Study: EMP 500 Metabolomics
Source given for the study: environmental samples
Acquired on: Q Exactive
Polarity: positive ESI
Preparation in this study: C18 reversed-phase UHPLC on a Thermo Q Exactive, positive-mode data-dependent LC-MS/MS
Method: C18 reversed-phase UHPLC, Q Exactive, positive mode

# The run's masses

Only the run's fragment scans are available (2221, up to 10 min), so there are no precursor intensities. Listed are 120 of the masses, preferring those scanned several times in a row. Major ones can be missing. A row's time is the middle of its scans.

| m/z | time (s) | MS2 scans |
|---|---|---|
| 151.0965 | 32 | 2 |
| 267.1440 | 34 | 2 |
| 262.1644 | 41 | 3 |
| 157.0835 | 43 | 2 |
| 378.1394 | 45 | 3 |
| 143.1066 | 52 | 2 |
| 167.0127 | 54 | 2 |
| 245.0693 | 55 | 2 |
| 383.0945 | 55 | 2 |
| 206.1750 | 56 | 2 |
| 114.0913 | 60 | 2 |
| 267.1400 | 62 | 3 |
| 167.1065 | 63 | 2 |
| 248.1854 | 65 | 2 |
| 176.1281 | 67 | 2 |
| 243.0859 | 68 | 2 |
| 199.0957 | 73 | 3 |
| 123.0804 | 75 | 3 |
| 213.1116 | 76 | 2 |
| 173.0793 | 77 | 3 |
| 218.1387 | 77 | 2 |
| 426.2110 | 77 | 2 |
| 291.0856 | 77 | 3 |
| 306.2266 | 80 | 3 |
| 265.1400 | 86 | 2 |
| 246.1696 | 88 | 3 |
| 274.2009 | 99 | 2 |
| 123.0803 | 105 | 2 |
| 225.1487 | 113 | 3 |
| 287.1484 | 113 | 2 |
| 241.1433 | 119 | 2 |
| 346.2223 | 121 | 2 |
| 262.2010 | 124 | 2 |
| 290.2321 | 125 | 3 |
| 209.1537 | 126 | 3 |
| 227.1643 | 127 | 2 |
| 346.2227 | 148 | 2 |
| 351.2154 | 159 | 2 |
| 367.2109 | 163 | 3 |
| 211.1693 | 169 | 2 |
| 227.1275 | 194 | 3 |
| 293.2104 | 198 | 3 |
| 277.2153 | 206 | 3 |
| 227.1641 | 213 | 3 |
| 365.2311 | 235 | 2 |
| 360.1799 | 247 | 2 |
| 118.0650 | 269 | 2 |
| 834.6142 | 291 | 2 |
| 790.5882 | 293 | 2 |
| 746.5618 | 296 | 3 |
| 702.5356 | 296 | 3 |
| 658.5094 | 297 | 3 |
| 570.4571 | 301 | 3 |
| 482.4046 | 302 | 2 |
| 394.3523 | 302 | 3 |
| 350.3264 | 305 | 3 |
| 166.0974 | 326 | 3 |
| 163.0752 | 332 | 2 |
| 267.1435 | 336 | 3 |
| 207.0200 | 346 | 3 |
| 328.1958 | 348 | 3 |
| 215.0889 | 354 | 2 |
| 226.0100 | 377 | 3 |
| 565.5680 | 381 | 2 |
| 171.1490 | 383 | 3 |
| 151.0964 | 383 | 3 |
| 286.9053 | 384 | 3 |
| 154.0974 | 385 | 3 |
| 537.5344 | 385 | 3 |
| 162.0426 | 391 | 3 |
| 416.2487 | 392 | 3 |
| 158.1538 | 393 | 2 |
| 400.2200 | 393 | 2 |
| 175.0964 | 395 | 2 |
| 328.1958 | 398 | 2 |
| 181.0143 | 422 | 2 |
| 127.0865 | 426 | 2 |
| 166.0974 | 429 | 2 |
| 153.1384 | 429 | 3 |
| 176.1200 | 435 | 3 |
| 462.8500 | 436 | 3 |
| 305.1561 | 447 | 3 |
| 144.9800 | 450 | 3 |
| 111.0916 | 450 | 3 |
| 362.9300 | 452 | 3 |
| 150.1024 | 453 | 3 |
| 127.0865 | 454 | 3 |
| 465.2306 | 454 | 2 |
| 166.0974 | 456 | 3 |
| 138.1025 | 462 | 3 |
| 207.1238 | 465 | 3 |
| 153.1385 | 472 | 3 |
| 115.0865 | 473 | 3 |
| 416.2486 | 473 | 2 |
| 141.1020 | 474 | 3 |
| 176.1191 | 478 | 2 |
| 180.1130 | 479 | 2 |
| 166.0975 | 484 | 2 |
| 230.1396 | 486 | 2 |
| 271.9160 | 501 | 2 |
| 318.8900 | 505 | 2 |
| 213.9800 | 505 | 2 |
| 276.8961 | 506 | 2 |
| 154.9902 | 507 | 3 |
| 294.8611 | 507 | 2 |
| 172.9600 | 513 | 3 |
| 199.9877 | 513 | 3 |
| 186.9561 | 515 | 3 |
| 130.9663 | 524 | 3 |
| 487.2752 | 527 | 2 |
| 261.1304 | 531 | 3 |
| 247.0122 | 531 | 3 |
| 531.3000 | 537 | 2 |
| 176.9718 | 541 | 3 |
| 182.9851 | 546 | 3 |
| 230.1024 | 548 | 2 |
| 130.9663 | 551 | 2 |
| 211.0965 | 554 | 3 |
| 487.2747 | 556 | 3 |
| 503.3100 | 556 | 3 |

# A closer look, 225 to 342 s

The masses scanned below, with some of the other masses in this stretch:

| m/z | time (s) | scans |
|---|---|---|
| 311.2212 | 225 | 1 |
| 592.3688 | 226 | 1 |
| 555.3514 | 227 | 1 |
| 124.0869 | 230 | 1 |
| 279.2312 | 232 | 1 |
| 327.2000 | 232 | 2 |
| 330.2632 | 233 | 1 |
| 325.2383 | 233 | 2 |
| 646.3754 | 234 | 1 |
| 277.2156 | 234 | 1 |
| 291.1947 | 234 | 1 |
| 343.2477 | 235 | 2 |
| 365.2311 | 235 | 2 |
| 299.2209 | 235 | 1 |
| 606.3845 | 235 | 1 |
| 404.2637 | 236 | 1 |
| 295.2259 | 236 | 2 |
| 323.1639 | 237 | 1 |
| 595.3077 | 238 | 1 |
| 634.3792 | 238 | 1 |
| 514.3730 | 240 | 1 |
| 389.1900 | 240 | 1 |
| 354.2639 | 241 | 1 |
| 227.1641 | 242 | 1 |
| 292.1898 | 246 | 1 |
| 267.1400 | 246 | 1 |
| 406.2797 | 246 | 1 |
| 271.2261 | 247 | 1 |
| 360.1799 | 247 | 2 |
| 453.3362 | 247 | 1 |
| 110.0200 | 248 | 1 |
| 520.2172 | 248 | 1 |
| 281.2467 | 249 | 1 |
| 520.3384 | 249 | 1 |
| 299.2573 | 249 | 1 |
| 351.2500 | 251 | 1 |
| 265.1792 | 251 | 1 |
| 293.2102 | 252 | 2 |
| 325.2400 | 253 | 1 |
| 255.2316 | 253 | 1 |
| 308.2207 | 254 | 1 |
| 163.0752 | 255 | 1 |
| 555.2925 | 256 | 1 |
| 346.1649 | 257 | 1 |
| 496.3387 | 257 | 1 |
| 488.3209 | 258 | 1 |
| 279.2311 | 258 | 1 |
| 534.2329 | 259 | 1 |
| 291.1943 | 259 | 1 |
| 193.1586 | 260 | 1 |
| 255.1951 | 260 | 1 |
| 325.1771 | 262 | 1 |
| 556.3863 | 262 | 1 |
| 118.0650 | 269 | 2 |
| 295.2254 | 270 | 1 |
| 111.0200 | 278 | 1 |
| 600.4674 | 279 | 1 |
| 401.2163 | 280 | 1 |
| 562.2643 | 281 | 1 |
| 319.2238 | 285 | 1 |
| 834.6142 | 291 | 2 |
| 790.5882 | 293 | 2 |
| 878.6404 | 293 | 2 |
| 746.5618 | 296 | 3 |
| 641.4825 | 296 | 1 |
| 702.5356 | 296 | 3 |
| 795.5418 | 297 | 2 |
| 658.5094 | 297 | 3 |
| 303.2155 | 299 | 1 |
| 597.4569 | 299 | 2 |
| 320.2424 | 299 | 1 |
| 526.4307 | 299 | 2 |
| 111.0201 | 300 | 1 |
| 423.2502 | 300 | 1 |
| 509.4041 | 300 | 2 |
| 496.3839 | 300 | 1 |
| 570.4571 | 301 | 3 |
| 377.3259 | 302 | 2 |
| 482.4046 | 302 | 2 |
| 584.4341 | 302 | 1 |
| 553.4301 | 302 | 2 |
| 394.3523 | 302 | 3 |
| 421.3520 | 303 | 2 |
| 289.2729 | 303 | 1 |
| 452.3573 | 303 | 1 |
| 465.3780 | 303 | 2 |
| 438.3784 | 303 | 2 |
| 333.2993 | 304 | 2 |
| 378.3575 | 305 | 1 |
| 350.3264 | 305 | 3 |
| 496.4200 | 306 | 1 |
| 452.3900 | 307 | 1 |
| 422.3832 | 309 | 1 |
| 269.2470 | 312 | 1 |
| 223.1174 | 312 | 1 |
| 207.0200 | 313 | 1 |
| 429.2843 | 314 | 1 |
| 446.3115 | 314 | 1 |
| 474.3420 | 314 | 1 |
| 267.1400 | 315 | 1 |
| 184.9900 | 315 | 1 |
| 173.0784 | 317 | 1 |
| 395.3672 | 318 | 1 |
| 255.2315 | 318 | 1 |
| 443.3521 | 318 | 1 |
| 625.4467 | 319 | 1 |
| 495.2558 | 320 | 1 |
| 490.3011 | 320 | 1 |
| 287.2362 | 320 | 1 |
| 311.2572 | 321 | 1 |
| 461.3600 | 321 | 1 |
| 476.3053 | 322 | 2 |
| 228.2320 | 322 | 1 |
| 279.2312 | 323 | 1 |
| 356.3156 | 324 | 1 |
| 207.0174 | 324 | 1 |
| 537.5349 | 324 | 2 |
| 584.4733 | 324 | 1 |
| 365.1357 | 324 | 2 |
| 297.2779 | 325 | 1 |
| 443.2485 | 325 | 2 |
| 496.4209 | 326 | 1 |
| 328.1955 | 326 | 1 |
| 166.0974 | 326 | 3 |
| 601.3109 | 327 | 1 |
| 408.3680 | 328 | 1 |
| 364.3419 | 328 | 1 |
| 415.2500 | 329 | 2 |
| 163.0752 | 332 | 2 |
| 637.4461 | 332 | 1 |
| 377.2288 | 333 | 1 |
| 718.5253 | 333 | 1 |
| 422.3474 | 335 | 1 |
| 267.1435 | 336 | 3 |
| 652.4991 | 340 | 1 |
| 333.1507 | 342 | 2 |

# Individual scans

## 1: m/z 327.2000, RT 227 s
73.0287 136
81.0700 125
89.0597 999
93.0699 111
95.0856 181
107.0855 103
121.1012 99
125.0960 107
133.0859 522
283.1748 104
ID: Likely heptaethylene glycol, OCCOCCOCCOCCOCCOCCOCCO (C14H30O8, [M+H]+).
Structure candidates for C14H30O8 [M+H]+, most likely first:
heptaethylene glycol, OCCOCCOCCOCCOCCOCCOCCO (80%)
not listed (20%)
Annotated peaks:
73.0287 C3H5O2+
81.0700 C6H9+
89.0597 C4H9O2+
93.0699 C7H9+
95.0856 C7H11+
107.0855 C8H11+
121.1012 C9H13+
125.0960 C8H13O+
133.0859 C6H13O3+ (C8H18O5 lost)
283.1748 C12H27O7+ (C2H4O lost)

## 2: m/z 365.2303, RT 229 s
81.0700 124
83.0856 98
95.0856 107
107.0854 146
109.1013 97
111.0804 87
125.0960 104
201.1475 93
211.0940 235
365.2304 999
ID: Composition C21H33O5+; not identified further. This scan alone may not settle the call.
Annotated peaks:
81.0700 C6H9+
83.0856 C6H11+
95.0856 C7H11+
107.0854 C8H11+
109.1013 C8H13+
111.0804 C7H11O+
125.0960 C8H13O+
201.1475 C11H21O3+ (C10H12O2 lost)
365.2304 precursor

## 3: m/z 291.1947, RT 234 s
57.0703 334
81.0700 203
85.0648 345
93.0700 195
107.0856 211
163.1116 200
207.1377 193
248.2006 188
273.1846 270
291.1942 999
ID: Composition C18H27O3+; not identified further.
Annotated peaks:
57.0703 C4H9+
81.0700 C6H9+
85.0648 C5H9O+
93.0700 C7H9+ (C11H18O3 lost)
107.0856 C8H11+ (C10H16O3 lost)
163.1116 C11H15O+ (C7H12O2 lost)
207.1377 C13H19O2+ (C5H8O lost)
273.1846 C18H25O2+ (H2O lost)
291.1942 precursor

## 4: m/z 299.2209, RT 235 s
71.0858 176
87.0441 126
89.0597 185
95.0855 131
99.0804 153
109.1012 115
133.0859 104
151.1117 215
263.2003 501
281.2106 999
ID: Likely formula C17H30O4 ([M+H]+, ion C17H31O4+).
Annotated peaks:
71.0858 C5H11+
87.0441 C4H7O2+
95.0855 C7H11+
99.0804 C6H11O+
109.1012 C8H13+ (C9H18O4 lost)
151.1117 C10H15O+ (C7H16O3 lost)
263.2003 C17H27O2+ (2 H2O lost)
281.2106 C17H29O3+ (H2O lost)

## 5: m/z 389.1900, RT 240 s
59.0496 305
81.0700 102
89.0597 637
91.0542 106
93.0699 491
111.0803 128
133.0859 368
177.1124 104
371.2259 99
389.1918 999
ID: By mass alone: 93.0699 C7H9+, 91.0542 C7H7+, 89.0597 C4H9O2+, 81.0700 C6H9+, 59.0496 C3H7O+. Often a marker: 91.0542 (benzyl or tropylium), 89.0597 (polyethylene glycol unit); isomers are possible.

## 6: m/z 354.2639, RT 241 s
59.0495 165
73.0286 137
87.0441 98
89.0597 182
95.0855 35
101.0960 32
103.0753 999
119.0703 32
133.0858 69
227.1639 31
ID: Composition C20H36NO4+; not identified further.
Annotated peaks:
59.0495 C3H7O+
73.0286 C3H5O2+
87.0441 C4H7O2+
103.0753 C5H11O2+

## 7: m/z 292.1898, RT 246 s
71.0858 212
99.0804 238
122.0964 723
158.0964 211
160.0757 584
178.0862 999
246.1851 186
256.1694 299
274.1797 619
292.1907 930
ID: Likely formula C17H25NO3 ([M+H]+, ion C17H26NO3+).
Annotated peaks:
71.0858 C5H11+
99.0804 C6H11O+ (C11H15NO2 lost)
122.0964 C8H12N+ (C9H14O3 lost)
158.0964 C11H12N+ (C6H14O3 lost)
160.0757 C10H10NO+ (C7H16O2 lost)
178.0862 C10H12NO2+ (C7H14O lost)
246.1851 C16H24NO+ (CH2O2 lost)
256.1694 C17H22NO+ (2 H2O lost)
274.1797 C17H24NO2+ (H2O lost)
292.1907 precursor

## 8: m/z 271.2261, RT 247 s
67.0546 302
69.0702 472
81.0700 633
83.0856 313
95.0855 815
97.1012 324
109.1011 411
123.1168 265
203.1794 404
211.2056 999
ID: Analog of FA 18:2;O; mass difference -26.0157, -C2H2. So [M+H]+ of C16H30O3. The scaffold is a hypothesis.
Annotated peaks:
67.0546 C5H7+
69.0702 C5H9+
81.0700 C6H9+ (C10H22O3 lost)
83.0856 C6H11+ (C10H20O3 lost)
95.0855 C7H11+ (C9H20O3 lost)
97.1012 C7H13+ (C9H18O3 lost)
109.1011 C8H13+ (C8H18O3 lost)
123.1168 C9H15+ (C7H16O3 lost)

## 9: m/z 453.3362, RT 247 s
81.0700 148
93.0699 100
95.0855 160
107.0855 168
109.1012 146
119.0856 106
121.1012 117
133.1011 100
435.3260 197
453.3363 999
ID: Composition C30H45O3+; not identified further.
Annotated peaks:
81.0700 C6H9+
93.0699 C7H9+
95.0855 C7H11+
107.0855 C8H11+
109.1012 C8H13+
119.0856 C9H11+
121.1012 C9H13+
133.1011 C10H13+
435.3260 C30H43O2+ (H2O lost)
453.3363 precursor

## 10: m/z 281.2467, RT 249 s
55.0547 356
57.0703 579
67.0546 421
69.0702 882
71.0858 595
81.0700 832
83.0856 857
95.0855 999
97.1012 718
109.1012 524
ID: Composition C18H33O2+; not identified further. Class: Fatty Acyls.
Annotated peaks:
55.0547 C4H7+
57.0703 C4H9+
67.0546 C5H7+
69.0702 C5H9+
71.0858 C5H11+
81.0700 C6H9+
83.0856 C6H11+ (C12H22O2 lost)
95.0855 C7H11+ (C11H22O2 lost)
97.1012 C7H13+ (C11H20O2 lost)
109.1012 C8H13+ (C10H20O2 lost)

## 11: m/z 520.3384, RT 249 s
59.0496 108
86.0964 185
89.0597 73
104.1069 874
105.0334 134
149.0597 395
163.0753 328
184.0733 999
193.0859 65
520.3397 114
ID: Fragments are those of a lysophosphatidylcholine. Mass fits LPC 18:2, C26H50NO7P, as [M+H]+. The chain is known only by its carbons and double bonds.
Annotated peaks:
59.0496 C3H7O+
86.0964 C5H12N+
104.1069 C5H14NO+
105.0334 C7H5O+
149.0597 C9H9O2+
163.0753 C10H11O2+
184.0733 C5H15NO4P+
193.0859 C11H13O3+
520.3397 precursor

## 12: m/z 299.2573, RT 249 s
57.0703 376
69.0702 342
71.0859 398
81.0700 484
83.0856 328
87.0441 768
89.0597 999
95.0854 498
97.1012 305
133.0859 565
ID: Composition C18H35O3+; not identified further.
Annotated peaks:
57.0703 C4H9+
69.0702 C5H9+
71.0859 C5H11+
81.0700 C6H9+
83.0856 C6H11+
87.0441 C4H7O2+
95.0854 C7H11+
97.1012 C7H13+

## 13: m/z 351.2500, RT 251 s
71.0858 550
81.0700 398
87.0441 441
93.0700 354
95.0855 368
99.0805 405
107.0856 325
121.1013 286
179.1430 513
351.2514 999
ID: Composition C21H35O4+; not identified further.
Annotated peaks:
71.0858 C5H11+
81.0700 C6H9+
87.0441 C4H7O2+
93.0700 C7H9+
95.0855 C7H11+
99.0805 C6H11O+
107.0856 C8H11+
121.1013 C9H13+
179.1430 C12H19O+ (C9H16O3 lost)
351.2514 precursor

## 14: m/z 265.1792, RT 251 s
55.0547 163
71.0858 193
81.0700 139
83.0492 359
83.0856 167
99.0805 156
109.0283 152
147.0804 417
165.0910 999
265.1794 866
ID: Composition C16H25O3+; not identified further.
Annotated peaks:
55.0547 C4H7+
71.0858 C5H11+ (C11H14O3 lost)
81.0700 C6H9+ (C10H16O3 lost)
83.0492 C5H7O+ (C11H18O2 lost)
83.0856 C6H11+ (C10H14O3 lost)
99.0805 C6H11O+ (C10H14O2 lost)
109.0283 C6H5O2+ (C10H20O lost)
147.0804 C10H11O+ (C6H14O2 lost)
165.0910 C10H13O2+ (C6H12O lost)
265.1794 precursor

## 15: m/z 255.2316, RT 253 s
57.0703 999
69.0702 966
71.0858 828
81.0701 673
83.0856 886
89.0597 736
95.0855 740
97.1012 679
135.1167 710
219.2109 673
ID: Composition C16H31O2+; not identified further. Class: Fatty Acyls.
Annotated peaks:
57.0703 C4H9+ (C12H22O2 lost)
69.0702 C5H9+ (C11H22O2 lost)
71.0858 C5H11+ (C11H20O2 lost)
81.0701 C6H9+ (C10H22O2 lost)
83.0856 C6H11+ (C10H20O2 lost)
95.0855 C7H11+ (C9H20O2 lost)
97.1012 C7H13+ (C9H18O2 lost)
135.1167 C10H15+
219.2109 C16H27+ (2 H2O lost)

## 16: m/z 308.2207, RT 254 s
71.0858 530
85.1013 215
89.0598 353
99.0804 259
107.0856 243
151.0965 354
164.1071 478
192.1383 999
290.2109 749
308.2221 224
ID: Likely formula C18H29NO3 ([M+H]+, ion C18H30NO3+).
Annotated peaks:
71.0858 C5H11+
85.1013 C6H13+
99.0804 C6H11O+
107.0856 C8H11+
164.1071 C10H14NO+ (C8H16O2 lost)
192.1383 C12H18NO+ (C6H12O2 lost)
290.2109 C18H28NO2+ (H2O lost)
308.2221 precursor

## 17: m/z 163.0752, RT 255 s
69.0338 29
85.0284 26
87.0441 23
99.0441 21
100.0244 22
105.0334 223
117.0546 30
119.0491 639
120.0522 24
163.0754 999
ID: Composition C10H11O2+; not identified further.
Annotated peaks:
69.0338 C4H5O+ (C6H6O lost)
85.0284 C4H5O2+ (C6H6 lost)
105.0334 C7H5O+ (C3H6O lost)
119.0491 C8H7O+ (C2H4O lost)
163.0754 precursor

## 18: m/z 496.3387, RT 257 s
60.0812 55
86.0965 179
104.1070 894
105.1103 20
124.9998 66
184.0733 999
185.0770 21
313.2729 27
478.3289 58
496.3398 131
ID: [M+H]+ of LPC 16:0, C24H50NO7P (rule-based lipid annotation).
Annotated peaks:
60.0812 C3H10N+
86.0965 C5H12N+
104.1070 C5H14NO+
124.9998 C2H6O4P+
184.0733 C5H15NO4P+
478.3289 C24H49NO6P+ (H2O lost)
496.3398 precursor

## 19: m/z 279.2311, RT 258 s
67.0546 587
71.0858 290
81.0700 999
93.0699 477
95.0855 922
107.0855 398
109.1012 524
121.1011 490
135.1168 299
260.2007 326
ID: Composition C18H31O2+; not identified further. Class: Fatty Acyls.
Annotated peaks:
67.0546 C5H7+
71.0858 C5H11+
81.0700 C6H9+ (C12H22O2 lost)
93.0699 C7H9+ (C11H22O2 lost)
95.0855 C7H11+ (C11H20O2 lost)
107.0855 C8H11+ (C10H20O2 lost)
109.1012 C8H13+ (C10H18O2 lost)
121.1011 C9H13+ (C9H18O2 lost)
135.1168 C10H15+ (C8H16O2 lost)

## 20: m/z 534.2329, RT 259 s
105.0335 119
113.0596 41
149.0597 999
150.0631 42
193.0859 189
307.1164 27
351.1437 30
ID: Likely formula C27H32O10 ([M+NH4]+, ion C27H36NO10+). Class: Benzene and substituted derivatives.
Structure candidates for C27H32O10 [M+NH4]+, most likely first:
O=C(CCCC(=O)OCCOCCOC(=O)c1ccccc1)OCCOCCOC(=O)c1ccccc1 (in silico) (20%)
not listed (80%)
Annotated peaks:
105.0335 C7H5O+
113.0596 C6H9O2+
149.0597 C9H9O2+
193.0859 C11H13O3+

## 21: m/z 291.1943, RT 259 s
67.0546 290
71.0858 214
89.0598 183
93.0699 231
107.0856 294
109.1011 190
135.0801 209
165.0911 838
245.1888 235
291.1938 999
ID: Composition C18H27O3+; not identified further. May be an in-source fragment.
Annotated peaks:
67.0546 C5H7+
71.0858 C5H11+
93.0699 C7H9+ (C11H18O3 lost)
107.0856 C8H11+ (C10H16O3 lost)
109.1011 C8H13+ (C10H14O3 lost)
135.0801 C9H11O+ (C9H16O2 lost)
165.0911 C10H13O2+ (C8H14O lost)
245.1888 C17H25O+ (CH2O2 lost)
291.1938 precursor

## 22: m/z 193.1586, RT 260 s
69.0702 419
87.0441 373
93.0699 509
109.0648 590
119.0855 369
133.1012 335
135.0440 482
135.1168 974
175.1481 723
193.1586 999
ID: Composition C13H21O+; not identified further.
Structure candidates for C13H20O [M+H]+, most likely first:
Ionone, CC(=O)C=CC1C(C)=CCCC1(C)C (38%)
pseudoionone, CC(=O)C=CC=C(C)CCC=C(C)C (15%)
not listed (47%)
Annotated peaks:
69.0702 C5H9+ (C8H12O lost)
93.0699 C7H9+ (C6H12O lost)
109.0648 C7H9O+ (C6H12 lost)
119.0855 C9H11+ (C4H10O lost)
133.1012 C10H13+ (C3H8O lost)
135.1168 C10H15+ (C3H6O lost)
175.1481 C13H19+ (H2O lost)
193.1586 precursor

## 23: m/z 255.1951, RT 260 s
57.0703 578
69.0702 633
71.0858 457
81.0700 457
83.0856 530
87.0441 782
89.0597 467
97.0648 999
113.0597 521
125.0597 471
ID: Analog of FA 14:1; mass difference +27.9949, +CO. That gives C15H26O3 ([M+H]+). The link is tentative.
Annotated peaks:
57.0703 C4H9+ (C11H18O3 lost)
69.0702 C5H9+ (C10H18O3 lost)
71.0858 C5H11+ (C10H16O3 lost)
81.0700 C6H9+ (C9H18O3 lost)
83.0856 C6H11+ (C9H16O3 lost)
87.0441 C4H7O2+ (C11H20O lost)
97.0648 C6H9O+ (C9H18O2 lost)
113.0597 C6H9O2+ (C9H18O lost)
125.0597 C7H9O2+ (C8H18O lost)

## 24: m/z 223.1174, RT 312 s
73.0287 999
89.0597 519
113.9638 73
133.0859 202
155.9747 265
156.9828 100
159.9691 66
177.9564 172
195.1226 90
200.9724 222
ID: Tentatively 2-[2-[2-(2-hydroxyethoxy)ethoxy]ethoxy]ethyl formate, O=COCCOCCOCCOCCO (C9H18O6, [M+H]+).
Structure candidates for C9H18O6 [M+H]+, most likely first:
2-[2-[2-(2-hydroxyethoxy)ethoxy]ethoxy]ethyl formate, O=COCCOCCOCCOCCO (51%)
not listed (49%)
Annotated peaks:
73.0287 C3H5O2+ (C6H14O4 lost)
89.0597 C4H9O2+ (C5H10O4 lost)
133.0859 C6H13O3+ (C3H6O3 lost)
195.1226 C8H19O5+ (CO lost)

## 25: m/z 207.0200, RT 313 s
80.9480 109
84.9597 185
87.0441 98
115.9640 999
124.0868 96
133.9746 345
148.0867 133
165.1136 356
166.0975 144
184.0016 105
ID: Not annotated.

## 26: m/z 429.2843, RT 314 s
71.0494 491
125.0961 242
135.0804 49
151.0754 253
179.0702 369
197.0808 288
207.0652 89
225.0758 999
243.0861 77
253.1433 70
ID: Likely formula C23H40O7 ([M+H]+, ion C23H41O7+).
Annotated peaks:
71.0494 C4H7O+
125.0961 C8H13O+
135.0804 C9H11O+
151.0754 C9H11O2+
179.0702 C10H11O3+
197.0808 C10H13O4+
207.0652 C11H11O4+
225.0758 C11H13O5+
243.0861 C11H15O6+ (C12H26O lost)
253.1433 C14H21O4+ (C9H20O3 lost)

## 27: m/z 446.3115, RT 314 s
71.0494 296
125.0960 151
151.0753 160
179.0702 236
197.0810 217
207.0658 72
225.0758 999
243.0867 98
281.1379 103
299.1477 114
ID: Comes out with scan 26, and together they fit one molecule, C23H40O7, as [M+H]+ there and [M+NH4]+ here. So this ion is probably C23H44NO7+.
Annotated peaks:
71.0494 C4H7O+
125.0960 C8H13O+
151.0753 C9H11O2+
179.0702 C10H11O3+
197.0810 C10H13O4+
207.0658 C11H11O4+
225.0758 C11H13O5+
243.0867 C11H15O6+

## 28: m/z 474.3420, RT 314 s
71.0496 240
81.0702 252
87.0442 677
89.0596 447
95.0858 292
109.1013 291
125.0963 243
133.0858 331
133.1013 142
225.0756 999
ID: Tentative composition C23H49NNaO7+. Another ion of the same compound would help confirm this.
Annotated peaks:
71.0496 C4H7O+
81.0702 C6H9+
87.0442 C4H7O2+
89.0596 C4H9O2+
95.0858 C7H11+
109.1013 C8H13+
125.0963 C8H13O+
133.0858 C6H13O3+
133.1013 C10H13+

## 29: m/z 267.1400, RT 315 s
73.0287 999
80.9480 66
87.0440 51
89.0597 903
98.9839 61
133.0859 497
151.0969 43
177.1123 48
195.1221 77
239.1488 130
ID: By mass alone: 89.0597 C4H9O2+, 87.0440 C4H7O2+, 73.0287 C3H5O2+. Often a marker: 89.0597 (polyethylene glycol unit); isomers are possible.

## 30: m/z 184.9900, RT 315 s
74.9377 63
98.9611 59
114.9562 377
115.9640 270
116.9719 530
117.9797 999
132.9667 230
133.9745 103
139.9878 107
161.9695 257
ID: Likely inorganic or metal-containing ion.

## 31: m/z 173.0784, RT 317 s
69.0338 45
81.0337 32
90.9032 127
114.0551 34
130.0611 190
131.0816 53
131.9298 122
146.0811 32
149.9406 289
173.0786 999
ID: By mass alone: 131.0816 C5H11N2O2+, 114.0551 C5H8NO2+.

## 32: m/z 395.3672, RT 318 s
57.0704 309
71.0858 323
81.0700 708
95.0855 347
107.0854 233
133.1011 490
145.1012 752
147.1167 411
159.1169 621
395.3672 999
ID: Likely formula C29H50O2 ([M+H-2H2O]+, ion C29H47+). Class: Steroids and steroid derivatives.
Annotated peaks:
57.0704 C4H9+
71.0858 C5H11+
81.0700 C6H9+
95.0855 C7H11+
107.0854 C8H11+
133.1011 C10H13+
145.1012 C11H13+
147.1167 C11H15+
159.1169 C12H15+
395.3672 precursor

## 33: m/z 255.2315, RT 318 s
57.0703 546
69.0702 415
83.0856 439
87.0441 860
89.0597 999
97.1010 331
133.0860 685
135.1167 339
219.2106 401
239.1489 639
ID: Likely formula C16H30O2 ([M+H]+, ion C16H31O2+).
Annotated peaks:
57.0703 C4H9+ (C12H22O2 lost)
69.0702 C5H9+ (C11H22O2 lost)
83.0856 C6H11+ (C10H20O2 lost)
87.0441 C4H7O2+ (C12H24 lost)
97.1010 C7H13+ (C9H18O2 lost)
135.1167 C10H15+
219.2106 C16H27+ (2 H2O lost)

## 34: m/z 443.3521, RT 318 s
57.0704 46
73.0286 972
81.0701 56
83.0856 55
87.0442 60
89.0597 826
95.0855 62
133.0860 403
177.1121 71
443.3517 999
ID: Tentative composition C29H47O3+. This scan alone may not settle the call.
Annotated peaks:
57.0704 C4H9+
73.0286 C3H5O2+
81.0701 C6H9+
83.0856 C6H11+
87.0442 C4H7O2+
95.0855 C7H11+
443.3517 precursor

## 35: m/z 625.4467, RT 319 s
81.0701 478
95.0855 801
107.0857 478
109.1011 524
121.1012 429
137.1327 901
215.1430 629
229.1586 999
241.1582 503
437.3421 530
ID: Tentative composition C39H61O6+. This scan alone may not settle the call.
Annotated peaks:
81.0701 C6H9+
95.0855 C7H11+
107.0857 C8H11+
109.1011 C8H13+
121.1012 C9H13+
137.1327 C10H17+
215.1430 C15H19O+
229.1586 C16H21O+
241.1582 C17H21O+
437.3421 C30H45O2+ (C9H16O4 lost)

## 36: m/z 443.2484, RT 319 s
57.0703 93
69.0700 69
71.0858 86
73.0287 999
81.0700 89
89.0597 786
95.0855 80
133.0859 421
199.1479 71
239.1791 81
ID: Likely formula C19H38O11 ([M+H]+, ion C19H39O11+).
Structure candidates for C19H38O11 [M+H]+, most likely first:
O=COCCOCCOCCOCCOCCOCCOCCOCCOCCO (in silico) (17%)
O=C(O)CCOCCOCCOCCOCCOCCOCCOCCOCCO (5%)
not listed (78%)
Annotated peaks:
57.0703 C4H9+
69.0700 C5H9+
71.0858 C5H11+
73.0287 C3H5O2+
81.0700 C6H9+
89.0597 C4H9O2+
95.0855 C7H11+
133.0859 C6H13O3+
199.1479 C15H19+
239.1791 C18H23+

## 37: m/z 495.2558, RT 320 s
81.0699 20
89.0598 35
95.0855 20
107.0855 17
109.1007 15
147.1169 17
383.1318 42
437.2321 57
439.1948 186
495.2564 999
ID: Likely formula C24H40O9 ([M+Na]+, ion C24H40NaO9+). Another ion of the same compound would help confirm this.
Annotated peaks:
81.0699 C6H9+
89.0598 C4H9O2+
95.0855 C7H11+
107.0855 C8H11+
109.1007 C8H13+
147.1169 C11H15+
383.1318 C16H24NaO9+ (C8H16 lost)
439.1948 C20H32NaO9+ (C4H8 lost)
495.2564 precursor

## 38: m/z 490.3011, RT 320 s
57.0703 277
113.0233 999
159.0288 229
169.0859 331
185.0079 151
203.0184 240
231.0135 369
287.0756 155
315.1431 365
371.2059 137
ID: Elutes with scan 37, and together they fit one molecule, C24H40O9, as [M+Na]+ there and [M+NH4]+ here. That would make the ion C24H44NO9+.
Annotated peaks:
57.0703 C4H9+
113.0233 C5H5O3+
159.0288 C6H7O5+
169.0859 C9H13O3+
185.0079 C7H5O6+
203.0184 C7H7O7+
231.0135 C8H7O8+
315.1431 C15H23O7+ (C9H21NO2 lost)
371.2059 C19H31O7+ (C5H13NO2 lost)

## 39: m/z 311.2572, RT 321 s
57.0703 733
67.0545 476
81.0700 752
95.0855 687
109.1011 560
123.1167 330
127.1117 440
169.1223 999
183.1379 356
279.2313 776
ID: Likely the lipid FA 18:2;O methyl ester (C19H34O3, [M+H]+).
Annotated peaks:
57.0703 C4H9+
67.0545 C5H7+
81.0700 C6H9+
95.0855 C7H11+
109.1011 C8H13+
123.1167 C9H15+ (C10H20O3 lost)
127.1117 C8H15O+ (C11H20O2 lost)
169.1223 C10H17O2+ (C9H18O lost)
183.1379 C11H19O2+ (C8H16O lost)
279.2313 C18H31O2+ (CH4O lost)

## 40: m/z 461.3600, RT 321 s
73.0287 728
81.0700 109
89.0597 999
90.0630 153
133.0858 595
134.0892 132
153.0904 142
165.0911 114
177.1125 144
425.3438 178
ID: Tentative composition C29H49O4+. This scan alone may not settle the call.
Annotated peaks:
73.0287 C3H5O2+
81.0700 C6H9+
153.0904 C9H13O2+
165.0911 C10H13O2+
425.3438 C29H45O2+ (2 H2O lost)

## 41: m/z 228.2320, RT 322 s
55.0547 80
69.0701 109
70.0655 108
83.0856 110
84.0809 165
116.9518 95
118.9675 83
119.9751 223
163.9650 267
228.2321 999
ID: Likely formula C14H29NO ([M+H]+, ion C14H30NO+).

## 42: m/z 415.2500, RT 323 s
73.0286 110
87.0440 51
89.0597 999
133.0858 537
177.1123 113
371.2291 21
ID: By mass alone: 89.0597 C4H9O2+, 87.0440 C4H7O2+, 73.0286 C3H5O2+. Often a marker: 89.0597 (polyethylene glycol unit); isomers are possible. Ranked ion formulas (unconfirmed): C25H35O5+ 0.22; C22H39O5S+ 0.21.

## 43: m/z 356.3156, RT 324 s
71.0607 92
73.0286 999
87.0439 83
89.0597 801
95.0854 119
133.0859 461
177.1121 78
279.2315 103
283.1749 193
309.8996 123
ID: Tentative composition C21H42NO3+.
Annotated peaks:
73.0286 C3H5O2+
87.0439 C4H7O2+
95.0854 C7H11+
279.2315 C18H31O2+

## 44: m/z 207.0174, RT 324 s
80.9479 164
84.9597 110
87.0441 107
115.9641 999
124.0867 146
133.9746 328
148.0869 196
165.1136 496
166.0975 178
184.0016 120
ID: By mass alone: 87.0441 C4H7O2+.

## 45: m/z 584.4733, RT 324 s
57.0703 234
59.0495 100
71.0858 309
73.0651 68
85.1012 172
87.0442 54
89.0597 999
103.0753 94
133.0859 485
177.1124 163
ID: [M+NH4]+ of C30H62O9; a weak lead is CCCCCCCCCCCCCCOCCOCCOCCOCCOCCOCCOCCOCCO or something close to it. Class: Organooxygen compounds.
Annotated peaks:
57.0703 C4H9+
59.0495 C3H7O+
71.0858 C5H11+
73.0651 C4H9O+
85.1012 C6H13+
87.0442 C4H7O2+
89.0597 C4H9O2+
103.0753 C5H11O2+
133.0859 C6H13O3+
177.1124 C8H17O4+

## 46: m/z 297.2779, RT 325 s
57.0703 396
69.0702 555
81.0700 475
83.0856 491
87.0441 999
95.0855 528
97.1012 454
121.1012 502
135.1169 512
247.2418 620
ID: A weak lead: FA 18:1 methyl ester, C19H36O2, [M+H]+.
Annotated peaks:
57.0703 C4H9+
69.0702 C5H9+
81.0700 C6H9+
83.0856 C6H11+
87.0441 C4H7O2+
95.0855 C7H11+
97.1012 C7H13+
121.1012 C9H13+
135.1169 C10H15+
247.2418 C18H31+

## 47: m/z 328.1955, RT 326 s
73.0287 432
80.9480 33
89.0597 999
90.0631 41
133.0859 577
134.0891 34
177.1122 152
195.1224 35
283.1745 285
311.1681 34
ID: Likely O=COCCOCCOCCOCCOCCOCCO (C13H26O8, [M+NH4]+).
Structure candidates for C13H26O8 [M+NH4]+, most likely first:
O=COCCOCCOCCOCCOCCOCCO (75%)
not listed (25%)
Annotated peaks:
73.0287 C3H5O2+
89.0597 C4H9O2+
133.0859 C6H13O3+ (C7H17NO5 lost)
177.1122 C8H17O4+ (C5H13NO4 lost)
283.1745 C12H27O7+ (CH3NO lost)

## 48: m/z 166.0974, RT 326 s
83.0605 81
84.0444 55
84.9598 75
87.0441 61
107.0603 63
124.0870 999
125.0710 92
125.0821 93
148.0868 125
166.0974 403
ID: Likely formula C8H11N3O ([M+H]+, ion C8H12N3O+).
Structure candidates for C8H11N3O [M+H]+, most likely first:
N-(2,5-dimethylpyrimidin-4-yl)acetamide, CC(=O)Nc1nc(C)ncc1C (in silico) (9%)
CC(=O)Nc1cnc(C)nc1C (in silico) (4%)
CC(=O)Nc1nc(C)cnc1C (in silico) (4%)
not listed (83%)
Annotated peaks:
83.0605 C4H7N2+ (C4H5NO lost)
84.0444 C4H6NO+ (C4H6N2 lost)
107.0603 C6H7N2+ (C2H5NO lost)
124.0870 C6H10N3+ (C2H2O lost)
125.0710 C6H9N2O+ (C2H3N lost)
148.0868 C8H10N3+ (H2O lost)
166.0974 precursor

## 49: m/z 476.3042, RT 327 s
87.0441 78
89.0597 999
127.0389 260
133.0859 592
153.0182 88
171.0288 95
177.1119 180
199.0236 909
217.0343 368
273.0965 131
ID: Likely decaethylene glycol, OCCOCCOCCOCCOCCOCCOCCOCCOCCOCCO (C20H42O11, [M+NH4]+).
Structure candidates for C20H42O11 [M+NH4]+, most likely first:
decaethylene glycol, OCCOCCOCCOCCOCCOCCOCCOCCOCCOCCO (83%)
not listed (17%)
Annotated peaks:
87.0441 C4H7O2+
89.0597 C4H9O2+
127.0389 C6H7O3+
133.0859 C6H13O3+
153.0182 C7H5O4+
171.0288 C7H7O5+
177.1119 C8H17O4+
199.0236 C8H7O6+
217.0343 C8H9O7+

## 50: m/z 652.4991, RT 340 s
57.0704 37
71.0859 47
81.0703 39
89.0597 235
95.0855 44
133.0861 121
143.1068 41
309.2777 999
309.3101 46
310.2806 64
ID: [M+NH4]+ of C34H66O10; a weak lead is CCCCCCCCC=CCCCCCCCC(=O)OCCOCCOCCOCCOCCOCCOCCOCCO or something close to it. Class: Fatty Acyls.
Annotated peaks:
71.0859 C5H11+
95.0855 C7H11+
143.1068 C8H15O2+
309.2777 C20H37O2+

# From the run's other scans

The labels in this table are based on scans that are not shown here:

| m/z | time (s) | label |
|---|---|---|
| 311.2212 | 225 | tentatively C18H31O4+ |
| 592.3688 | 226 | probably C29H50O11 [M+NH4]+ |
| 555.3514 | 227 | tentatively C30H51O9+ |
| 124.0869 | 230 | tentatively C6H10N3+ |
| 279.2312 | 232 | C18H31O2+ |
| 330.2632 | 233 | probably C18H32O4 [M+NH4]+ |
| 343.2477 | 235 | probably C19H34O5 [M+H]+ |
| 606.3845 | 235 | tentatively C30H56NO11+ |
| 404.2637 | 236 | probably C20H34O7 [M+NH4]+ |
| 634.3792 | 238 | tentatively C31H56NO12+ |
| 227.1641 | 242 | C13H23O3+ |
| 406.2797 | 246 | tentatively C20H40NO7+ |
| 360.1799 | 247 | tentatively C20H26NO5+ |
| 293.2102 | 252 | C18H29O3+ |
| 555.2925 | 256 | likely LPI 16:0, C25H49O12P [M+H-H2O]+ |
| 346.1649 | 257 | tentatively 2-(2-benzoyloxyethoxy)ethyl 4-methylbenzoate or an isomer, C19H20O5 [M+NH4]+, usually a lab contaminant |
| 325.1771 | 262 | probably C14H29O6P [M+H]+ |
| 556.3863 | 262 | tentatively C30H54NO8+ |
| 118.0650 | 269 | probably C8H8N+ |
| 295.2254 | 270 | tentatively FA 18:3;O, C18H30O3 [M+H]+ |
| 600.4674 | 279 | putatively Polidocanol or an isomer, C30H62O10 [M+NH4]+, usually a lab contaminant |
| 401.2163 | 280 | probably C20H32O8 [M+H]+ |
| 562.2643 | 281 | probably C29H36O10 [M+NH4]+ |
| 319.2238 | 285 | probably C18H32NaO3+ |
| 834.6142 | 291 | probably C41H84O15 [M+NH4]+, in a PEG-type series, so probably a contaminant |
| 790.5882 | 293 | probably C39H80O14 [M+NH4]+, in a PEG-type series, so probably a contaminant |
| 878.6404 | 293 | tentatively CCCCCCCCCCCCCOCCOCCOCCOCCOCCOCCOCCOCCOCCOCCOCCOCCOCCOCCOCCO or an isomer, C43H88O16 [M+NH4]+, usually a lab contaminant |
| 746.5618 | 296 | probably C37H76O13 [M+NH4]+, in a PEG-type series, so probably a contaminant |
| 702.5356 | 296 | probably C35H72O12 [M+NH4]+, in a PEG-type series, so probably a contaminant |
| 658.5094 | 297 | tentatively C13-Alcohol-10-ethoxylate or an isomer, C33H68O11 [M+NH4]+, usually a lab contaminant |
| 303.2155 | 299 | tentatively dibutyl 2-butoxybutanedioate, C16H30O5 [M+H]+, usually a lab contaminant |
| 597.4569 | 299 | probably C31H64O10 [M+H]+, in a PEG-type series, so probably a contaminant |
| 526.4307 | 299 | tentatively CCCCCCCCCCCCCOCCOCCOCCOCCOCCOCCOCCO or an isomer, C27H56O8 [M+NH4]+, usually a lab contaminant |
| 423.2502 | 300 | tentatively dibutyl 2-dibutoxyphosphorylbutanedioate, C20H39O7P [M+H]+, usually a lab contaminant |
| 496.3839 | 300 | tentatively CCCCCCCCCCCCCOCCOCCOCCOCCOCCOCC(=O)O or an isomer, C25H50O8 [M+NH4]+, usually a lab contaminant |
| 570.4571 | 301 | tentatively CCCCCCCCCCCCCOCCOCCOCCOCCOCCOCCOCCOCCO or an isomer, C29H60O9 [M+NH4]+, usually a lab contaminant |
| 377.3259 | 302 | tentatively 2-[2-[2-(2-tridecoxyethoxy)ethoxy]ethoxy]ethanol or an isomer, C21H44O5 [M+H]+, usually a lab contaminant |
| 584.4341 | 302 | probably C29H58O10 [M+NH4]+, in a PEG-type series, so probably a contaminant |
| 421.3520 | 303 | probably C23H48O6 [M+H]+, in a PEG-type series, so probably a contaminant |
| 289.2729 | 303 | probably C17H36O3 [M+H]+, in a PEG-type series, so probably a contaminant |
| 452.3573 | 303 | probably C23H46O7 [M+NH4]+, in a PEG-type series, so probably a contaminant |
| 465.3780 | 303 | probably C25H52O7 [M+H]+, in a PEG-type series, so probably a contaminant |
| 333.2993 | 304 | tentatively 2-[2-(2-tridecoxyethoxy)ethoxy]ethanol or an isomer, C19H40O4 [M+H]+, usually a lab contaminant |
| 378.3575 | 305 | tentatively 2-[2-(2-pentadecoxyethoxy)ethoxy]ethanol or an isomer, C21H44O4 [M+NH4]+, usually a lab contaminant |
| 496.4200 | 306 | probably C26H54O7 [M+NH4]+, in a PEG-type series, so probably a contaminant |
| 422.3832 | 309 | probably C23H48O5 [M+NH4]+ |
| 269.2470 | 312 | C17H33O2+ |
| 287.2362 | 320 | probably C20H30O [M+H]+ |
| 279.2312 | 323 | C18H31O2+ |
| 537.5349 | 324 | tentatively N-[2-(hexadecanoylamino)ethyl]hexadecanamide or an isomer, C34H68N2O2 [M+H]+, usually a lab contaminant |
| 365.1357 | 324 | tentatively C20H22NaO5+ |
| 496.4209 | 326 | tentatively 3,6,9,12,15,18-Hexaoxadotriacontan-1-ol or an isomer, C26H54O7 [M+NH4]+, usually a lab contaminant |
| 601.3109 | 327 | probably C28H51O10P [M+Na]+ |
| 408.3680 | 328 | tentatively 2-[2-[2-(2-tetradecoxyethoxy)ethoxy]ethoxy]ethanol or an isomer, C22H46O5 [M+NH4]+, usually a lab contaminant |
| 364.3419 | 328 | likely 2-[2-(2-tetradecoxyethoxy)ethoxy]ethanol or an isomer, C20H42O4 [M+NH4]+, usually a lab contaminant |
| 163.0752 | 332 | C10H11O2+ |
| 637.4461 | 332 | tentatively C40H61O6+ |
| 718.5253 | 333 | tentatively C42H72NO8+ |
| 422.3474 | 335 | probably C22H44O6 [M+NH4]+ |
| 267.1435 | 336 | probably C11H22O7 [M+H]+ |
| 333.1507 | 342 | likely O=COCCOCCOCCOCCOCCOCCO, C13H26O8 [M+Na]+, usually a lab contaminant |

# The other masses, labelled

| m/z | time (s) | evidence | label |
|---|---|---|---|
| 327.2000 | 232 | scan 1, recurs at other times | likely heptaethylene glycol, C14H30O8 [M+H]+, usually a lab contaminant (perhaps background, or a peak's tail) |
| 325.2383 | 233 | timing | probably [M+H-H2O]+ of the molecule that gives 343.2477 (C19H34O5) |
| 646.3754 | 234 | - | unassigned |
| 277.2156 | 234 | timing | probably [M+H-2H2O]+ of the molecule that gives 330.2632 (C18H32O4) |
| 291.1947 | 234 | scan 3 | C18H27O3+ |
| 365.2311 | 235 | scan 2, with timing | probably C21H33O5+, though it may just be [M+Na]+ of the molecule that gives 343.2477 (C19H34O5) |
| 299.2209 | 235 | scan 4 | probably C17H30O4 [M+H]+ |
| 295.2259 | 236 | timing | probably [M+H-H2O]+ of the molecule that gives 330.2632 (C18H32O4) |
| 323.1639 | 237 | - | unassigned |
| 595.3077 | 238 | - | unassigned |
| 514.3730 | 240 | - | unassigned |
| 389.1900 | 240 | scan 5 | unassigned |
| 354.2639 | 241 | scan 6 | C20H36NO4+ |
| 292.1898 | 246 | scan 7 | probably C17H25NO3 [M+H]+ |
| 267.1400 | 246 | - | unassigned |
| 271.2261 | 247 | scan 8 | probably C16H30O3 [M+H]+ |
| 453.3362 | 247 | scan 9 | C30H45O3+ |
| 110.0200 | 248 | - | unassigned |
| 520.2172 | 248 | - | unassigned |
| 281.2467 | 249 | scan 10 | C18H33O2+ |
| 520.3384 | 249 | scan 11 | LPC 18:2, C26H50NO7P [M+H]+ |
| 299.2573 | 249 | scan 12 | C18H35O3+ |
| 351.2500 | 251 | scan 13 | C21H35O4+ |
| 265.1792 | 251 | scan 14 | C16H25O3+ |
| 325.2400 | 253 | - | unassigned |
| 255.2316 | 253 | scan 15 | C16H31O2+ |
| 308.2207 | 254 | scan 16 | probably C18H29NO3 [M+H]+ |
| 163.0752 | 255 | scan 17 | C10H11O2+ |
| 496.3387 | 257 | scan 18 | LPC 16:0, C24H50NO7P [M+H]+ |
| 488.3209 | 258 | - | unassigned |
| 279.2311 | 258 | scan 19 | C18H31O2+ |
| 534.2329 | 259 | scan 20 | probably C27H32O10 [M+NH4]+ |
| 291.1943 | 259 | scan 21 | C18H27O3+ |
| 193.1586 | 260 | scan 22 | C13H21O+ |
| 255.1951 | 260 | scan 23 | probably C15H26O3 [M+H]+ |
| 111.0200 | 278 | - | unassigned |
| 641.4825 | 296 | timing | probably [M+H]+ of the molecule that gives 658.5094 (tentatively C13-Alcohol-10-ethoxylate or an isomer), usually a lab contaminant |
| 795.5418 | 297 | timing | probably [M+Na]+ of the molecule that gives 790.5882 (C39H80O14), in a PEG-type series, so probably a contaminant |
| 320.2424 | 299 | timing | probably [M+NH4]+ of the molecule that gives 303.2155 (tentatively dibutyl 2-butoxybutanedioate), usually a lab contaminant |
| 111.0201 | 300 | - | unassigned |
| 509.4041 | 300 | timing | probably [M+H]+ of the molecule that gives 526.4307 (tentatively CCCCCCCCCCCCCOCCOCCOCCOCCOCCOCCOCCO or an isomer), usually a lab contaminant |
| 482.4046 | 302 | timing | probably [M+NH4]+ of the molecule that gives 465.3780 (C25H52O7), in a PEG-type series, so probably a contaminant |
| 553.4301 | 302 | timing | probably [M+H]+ of the molecule that gives 570.4571 (tentatively CCCCCCCCCCCCCOCCOCCOCCOCCOCCOCCOCCOCCO or an isomer), usually a lab contaminant |
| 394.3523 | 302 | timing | probably [M+NH4]+ of the molecule that gives 377.3259 (C21H44O5), usually a lab contaminant |
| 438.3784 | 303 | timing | probably [M+NH4]+ of the molecule that gives 421.3520 (C23H48O6), in a PEG-type series, so probably a contaminant |
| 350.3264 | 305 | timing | probably [M+NH4]+ of the molecule that gives 333.2993 (tentatively 2-[2-(2-tridecoxyethoxy)ethoxy]ethanol or an isomer), usually a lab contaminant |
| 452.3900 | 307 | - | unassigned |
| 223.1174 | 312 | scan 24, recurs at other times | tentatively 2-[2-[2-(2-hydroxyethoxy)ethoxy]ethoxy]ethyl formate, C9H18O6 [M+H]+, usually a lab contaminant (perhaps background, or a peak's tail) |
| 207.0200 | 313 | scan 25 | unassigned |
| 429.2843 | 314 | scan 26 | probably C23H40O7 [M+H]+ |
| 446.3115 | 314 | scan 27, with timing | probably [M+NH4]+ of the molecule that gives 429.2843 (C23H40O7) |
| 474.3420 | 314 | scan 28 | tentatively C23H49NNaO7+ |
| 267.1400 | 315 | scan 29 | unassigned |
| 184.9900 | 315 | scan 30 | probably an inorganic or metal-containing ion |
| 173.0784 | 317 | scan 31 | unassigned |
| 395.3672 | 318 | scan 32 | probably C29H50O2 [M+H-2H2O]+ |
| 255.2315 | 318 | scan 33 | probably C16H30O2 [M+H]+ |
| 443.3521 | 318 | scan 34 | tentatively C29H47O3+ |
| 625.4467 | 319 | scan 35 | tentatively C39H61O6+ |
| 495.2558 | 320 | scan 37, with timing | probably [M+Na]+ of the molecule that gives 490.3011 (C24H40O9) |
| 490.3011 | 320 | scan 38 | probably C24H40O9 [M+NH4]+ |
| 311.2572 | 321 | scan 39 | likely FA 18:2;O methyl ester, C19H34O3 [M+H]+ |
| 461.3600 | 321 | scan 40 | tentatively C29H49O4+ |
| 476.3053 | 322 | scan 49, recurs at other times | likely decaethylene glycol, C20H42O11 [M+NH4]+, usually a lab contaminant (perhaps background, or a peak's tail) |
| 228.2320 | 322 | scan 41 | probably C14H29NO [M+H]+ |
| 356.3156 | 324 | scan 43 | tentatively C21H42NO3+ |
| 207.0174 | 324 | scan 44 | unassigned |
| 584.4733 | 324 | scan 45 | tentatively CCCCCCCCCCCCCCOCCOCCOCCOCCOCCOCCOCCOCCO or an isomer, C30H62O9 [M+NH4]+, usually a lab contaminant |
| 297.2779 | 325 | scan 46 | tentatively FA 18:1 methyl ester, C19H36O2 [M+H]+ |
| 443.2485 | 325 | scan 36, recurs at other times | probably C19H38O11 [M+H]+ (perhaps background, or a peak's tail) |
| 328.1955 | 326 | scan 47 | likely O=COCCOCCOCCOCCOCCOCCO, C13H26O8 [M+NH4]+, usually a lab contaminant |
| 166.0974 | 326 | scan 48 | probably C8H11N3O [M+H]+ |
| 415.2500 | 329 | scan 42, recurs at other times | unassigned (perhaps background, or a peak's tail) |
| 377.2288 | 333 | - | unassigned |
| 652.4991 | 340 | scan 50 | tentatively CCCCCCCCC=CCCCCCCCC(=O)OCCOCCOCCOCCOCCOCCOCCOCCO or an isomer, C34H66O10 [M+NH4]+, usually a lab contaminant |

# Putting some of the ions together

- At 233 s, 3 masses probably come from one molecule, C18H32O4: 330.2632 [M+NH4]+, 295.2259 [M+H-H2O]+ and 277.2156 [M+H-2H2O]+.
- At 235 s, 2 masses probably come from one molecule, C19H34O5: 343.2477 [M+H]+ and 325.2383 [M+H-H2O]+.
- At 293 s, 2 masses probably come from one molecule, C39H80O14, in a PEG-type series, so probably a contaminant: 790.5882 [M+NH4]+ and 795.5418 [M+Na]+.
- At 297 s, 2 masses probably come from one molecule, tentatively C13-Alcohol-10-ethoxylate or an isomer (C33H68O11), usually a lab contaminant: 658.5094 [M+NH4]+ and 641.4825 [M+H]+.
- At 299 s, 2 masses probably come from one molecule, tentatively dibutyl 2-butoxybutanedioate (C16H30O5), usually a lab contaminant: 303.2155 [M+H]+ and 320.2424 [M+NH4]+.
- At 299 s, 2 masses probably come from one molecule, tentatively CCCCCCCCCCCCCOCCOCCOCCOCCOCCOCCOCCO or an isomer (C27H56O8), usually a lab contaminant: 526.4307 [M+NH4]+ and 509.4041 [M+H]+.
- At 301 s, 2 masses probably come from one molecule, tentatively CCCCCCCCCCCCCOCCOCCOCCOCCOCCOCCOCCOCCO or an isomer (C29H60O9), usually a lab contaminant: 570.4571 [M+NH4]+ and 553.4301 [M+H]+.
- At 302 s, 2 masses probably come from one molecule, tentatively 2-[2-[2-(2-tridecoxyethoxy)ethoxy]ethoxy]ethanol or an isomer (C21H44O5), usually a lab contaminant: 377.3259 [M+H]+ and 394.3523 [M+NH4]+.
- At 303 s, 2 masses probably come from one molecule, C23H48O6, in a PEG-type series, so probably a contaminant: 421.3520 [M+H]+ and 438.3784 [M+NH4]+.
- At 303 s, 2 masses probably come from one molecule, C25H52O7, in a PEG-type series, so probably a contaminant: 465.3780 [M+H]+ and 482.4046 [M+NH4]+.
- At 304 s, 2 masses probably come from one molecule, tentatively 2-[2-(2-tridecoxyethoxy)ethoxy]ethanol or an isomer (C19H40O4), usually a lab contaminant: 333.2993 [M+H]+ and 350.3264 [M+NH4]+.
- At 314 s, 2 masses probably come from one molecule, C23H40O7: 429.2843 [M+H]+ and 446.3115 [M+NH4]+.
- At 320 s, 2 masses probably come from one molecule, C24H40O9: 490.3011 [M+NH4]+ and 495.2558 [M+Na]+.